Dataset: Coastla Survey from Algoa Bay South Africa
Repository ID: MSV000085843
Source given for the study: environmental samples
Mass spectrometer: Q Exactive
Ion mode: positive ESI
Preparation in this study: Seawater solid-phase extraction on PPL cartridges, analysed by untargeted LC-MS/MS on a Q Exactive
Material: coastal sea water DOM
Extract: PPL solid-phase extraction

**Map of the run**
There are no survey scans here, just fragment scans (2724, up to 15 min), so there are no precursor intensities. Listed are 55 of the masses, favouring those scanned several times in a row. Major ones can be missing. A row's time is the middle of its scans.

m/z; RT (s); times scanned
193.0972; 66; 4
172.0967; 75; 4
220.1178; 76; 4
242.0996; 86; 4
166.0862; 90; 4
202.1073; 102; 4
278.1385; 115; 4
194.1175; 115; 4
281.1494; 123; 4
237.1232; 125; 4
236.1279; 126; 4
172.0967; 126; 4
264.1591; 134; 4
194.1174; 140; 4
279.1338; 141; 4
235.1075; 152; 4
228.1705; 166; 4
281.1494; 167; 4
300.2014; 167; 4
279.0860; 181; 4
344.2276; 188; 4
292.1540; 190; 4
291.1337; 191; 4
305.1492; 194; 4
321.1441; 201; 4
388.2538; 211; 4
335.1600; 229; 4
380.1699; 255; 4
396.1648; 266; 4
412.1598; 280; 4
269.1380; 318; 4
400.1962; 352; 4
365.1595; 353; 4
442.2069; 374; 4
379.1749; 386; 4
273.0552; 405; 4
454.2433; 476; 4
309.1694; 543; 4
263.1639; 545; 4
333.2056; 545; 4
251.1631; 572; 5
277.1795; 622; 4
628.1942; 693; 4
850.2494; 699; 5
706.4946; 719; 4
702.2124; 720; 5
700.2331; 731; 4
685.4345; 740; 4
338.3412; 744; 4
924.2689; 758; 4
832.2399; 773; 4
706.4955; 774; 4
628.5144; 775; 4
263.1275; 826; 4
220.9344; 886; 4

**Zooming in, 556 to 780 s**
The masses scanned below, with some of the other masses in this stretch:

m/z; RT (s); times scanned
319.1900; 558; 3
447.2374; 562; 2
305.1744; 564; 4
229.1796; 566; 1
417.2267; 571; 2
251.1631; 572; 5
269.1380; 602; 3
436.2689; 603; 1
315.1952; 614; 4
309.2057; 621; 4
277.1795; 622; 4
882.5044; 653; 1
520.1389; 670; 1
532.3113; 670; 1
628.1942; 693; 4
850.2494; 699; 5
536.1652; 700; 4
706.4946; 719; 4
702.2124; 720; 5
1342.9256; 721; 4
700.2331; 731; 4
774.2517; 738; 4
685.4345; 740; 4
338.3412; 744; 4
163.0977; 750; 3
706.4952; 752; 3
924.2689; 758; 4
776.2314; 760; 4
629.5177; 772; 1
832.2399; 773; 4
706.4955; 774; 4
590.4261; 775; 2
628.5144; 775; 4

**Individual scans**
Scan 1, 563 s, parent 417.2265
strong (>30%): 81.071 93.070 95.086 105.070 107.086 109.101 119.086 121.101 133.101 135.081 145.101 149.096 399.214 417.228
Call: Ion formula C24H33O6+; adduct and structure open. (p = 1.00).
Peak assignments: 417.228 C24H33O6+ (precursor); 149.096 C10H13O+; 119.086 C9H11+; 109.101 C8H13+; 107.086 C8H11+; 105.070 C8H9+; 95.086 C7H11+; 93.070 C7H9+; 81.071 C6H9+

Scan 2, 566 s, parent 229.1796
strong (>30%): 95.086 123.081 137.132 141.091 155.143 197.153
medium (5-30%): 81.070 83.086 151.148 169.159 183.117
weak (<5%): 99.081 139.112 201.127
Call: C13H25O3+; most likely C13H24O3 as [M+H]+. No structure assigned. (p = 0.99).
Peak assignments: 197.153 C12H21O2+; 169.159 C11H21O+; 155.143 C10H19O+; 151.148 C11H19+; 141.091 C8H13O2+; 139.112 C9H15O+; 137.132 C10H17+; 99.081 C6H11O+; 95.086 C7H11+; 83.086 C6H11+; 81.070 C6H9+

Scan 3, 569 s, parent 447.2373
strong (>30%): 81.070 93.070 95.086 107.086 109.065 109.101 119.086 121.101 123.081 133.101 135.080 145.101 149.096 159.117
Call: C25H35O7+; most likely C25H34O7 as [M+H]+. No structure assigned. (p = 0.85).
Peak assignments: 159.117 C12H15+; 149.096 C10H13O+; 119.086 C9H11+; 109.101 C8H13+; 109.065 C7H9O+; 107.086 C8H11+; 95.086 C7H11+; 93.070 C7H9+; 81.070 C6H9+

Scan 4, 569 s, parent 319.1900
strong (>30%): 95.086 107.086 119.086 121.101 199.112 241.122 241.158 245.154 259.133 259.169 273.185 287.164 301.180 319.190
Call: Level 3: related to the [M+H]+ ion of parthenolide, C=C1C(=O)OC2C1CCC(C)=CCCC1(C)OC21, with +C4H6O (+70.0419 Da). So [M+H]+ of C19H26O4. The formula is firmer than the structure.
Peak assignments: 319.190 C19H27O4+ (precursor); 301.180 C19H25O3+; 273.185 C18H25O2+; 259.169 C17H23O2+; 259.133 C16H19O3+; 245.154 C16H21O2+; 241.158 C17H21O+; 241.122 C16H17O2+; 199.112 C14H15O+; 119.086 C9H11+; 107.086 C8H11+; 95.086 C7H11+

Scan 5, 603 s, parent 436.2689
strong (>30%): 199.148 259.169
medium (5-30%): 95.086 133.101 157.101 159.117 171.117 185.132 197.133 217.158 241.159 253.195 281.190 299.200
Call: C24H38NO6+; most likely C24H34O6 as [M+NH4]+. No structure assigned. (p = 1.00).
Peak assignments: 299.200 C20H27O2+; 259.169 C17H23O2+; 253.195 C19H25+; 241.159 C17H21O+; 217.158 C15H21O+; 199.148 C15H19+; 197.133 C15H17+; 185.132 C14H17+; 171.117 C13H15+; 159.117 C12H15+; 157.101 C12H13+; 95.086 C7H11+

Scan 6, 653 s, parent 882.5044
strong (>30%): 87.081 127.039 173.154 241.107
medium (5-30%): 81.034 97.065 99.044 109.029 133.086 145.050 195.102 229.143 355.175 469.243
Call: Small ions: 173.154 C10H21O2+, 145.050 C6H9O4+, 127.039 C6H7O3+, 109.029 C6H5O2+, 99.044 C5H7O2+, 97.065 C6H9O+. Formula: undetermined. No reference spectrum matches.

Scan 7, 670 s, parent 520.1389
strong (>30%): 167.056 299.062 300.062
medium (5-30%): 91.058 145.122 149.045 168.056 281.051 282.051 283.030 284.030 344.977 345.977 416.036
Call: Small ions: 168.056 C10H6N3+, 149.045 C5H9O5+, 145.122 C8H17O2+. Formula: undetermined. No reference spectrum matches.

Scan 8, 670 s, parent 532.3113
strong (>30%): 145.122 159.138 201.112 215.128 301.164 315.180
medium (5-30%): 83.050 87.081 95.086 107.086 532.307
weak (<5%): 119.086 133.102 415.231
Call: C26H46NO10+; most likely C26H42O10 as [M+NH4]+. No structure assigned. (p = 0.74).
Peak assignments: 532.307 C26H46NO10+ (precursor); 315.180 C16H27O6+; 301.164 C15H25O6+; 215.128 C11H19O4+; 201.112 C10H17O4+; 159.138 C9H19O2+; 145.122 C8H17O2+; 119.086 C9H11+; 107.086 C8H11+; 95.086 C7H11+; 87.081 C5H11O+; 83.050 C5H7O+

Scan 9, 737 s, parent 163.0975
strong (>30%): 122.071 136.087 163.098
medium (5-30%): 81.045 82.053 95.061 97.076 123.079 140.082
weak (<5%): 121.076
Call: Ion formula C8H11N4+; adduct and structure open. (p = 1.00).
Peak assignments: 163.098 C8H11N4+ (precursor); 136.087 C7H10N3+; 122.071 C6H8N3+; 97.076 C5H9N2+; 95.061 C5H7N2+; 81.045 C4H5N2+

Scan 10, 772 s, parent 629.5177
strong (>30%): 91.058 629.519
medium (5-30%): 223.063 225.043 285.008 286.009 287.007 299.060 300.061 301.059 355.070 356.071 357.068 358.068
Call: Ion formula C36H70NO7+; adduct and structure open. What was isolated is the M+1 isotope of that ion.

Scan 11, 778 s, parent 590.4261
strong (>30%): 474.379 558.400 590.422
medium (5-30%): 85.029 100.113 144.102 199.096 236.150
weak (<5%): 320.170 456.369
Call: Neutral losses: CH4O to 558.400. Ranked ion formulas (unconfirmed): C31H60NO9+, score 0.65. If C31H60NO9+: fragments: 558.400 C30H56NO8+, 474.379 C26H52NO6+, 320.170 C14H26NO7+, 236.150 C10H22NO5+, 199.096 C10H15O4+, 85.029 C4H5O2+. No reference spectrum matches.

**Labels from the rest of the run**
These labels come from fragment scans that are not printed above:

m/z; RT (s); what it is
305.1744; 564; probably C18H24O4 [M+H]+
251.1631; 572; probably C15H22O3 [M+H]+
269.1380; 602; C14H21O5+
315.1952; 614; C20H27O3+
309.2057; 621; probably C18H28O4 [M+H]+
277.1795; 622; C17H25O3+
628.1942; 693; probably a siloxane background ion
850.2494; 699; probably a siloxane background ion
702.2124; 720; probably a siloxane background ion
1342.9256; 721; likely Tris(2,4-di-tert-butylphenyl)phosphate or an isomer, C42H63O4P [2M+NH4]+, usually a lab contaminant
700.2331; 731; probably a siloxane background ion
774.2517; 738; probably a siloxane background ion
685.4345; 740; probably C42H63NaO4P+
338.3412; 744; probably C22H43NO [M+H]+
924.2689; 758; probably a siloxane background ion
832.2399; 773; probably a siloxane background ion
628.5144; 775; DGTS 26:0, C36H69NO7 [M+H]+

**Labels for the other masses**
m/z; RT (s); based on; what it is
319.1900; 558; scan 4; probably C19H26O4 [M+H]+
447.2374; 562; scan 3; probably C25H34O7 [M+H]+
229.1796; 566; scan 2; probably C13H24O3 [M+H]+
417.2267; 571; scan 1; C24H33O6+
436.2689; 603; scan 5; probably C24H34O6 [M+NH4]+
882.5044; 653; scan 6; no label
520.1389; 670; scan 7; no label
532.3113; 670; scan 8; probably C26H42O10 [M+NH4]+
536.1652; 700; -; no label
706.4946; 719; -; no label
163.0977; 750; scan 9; C8H11N4+
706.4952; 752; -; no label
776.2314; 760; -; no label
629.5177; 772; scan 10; perhaps an isotope peak of C36H70NO7+
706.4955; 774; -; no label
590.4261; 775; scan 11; no label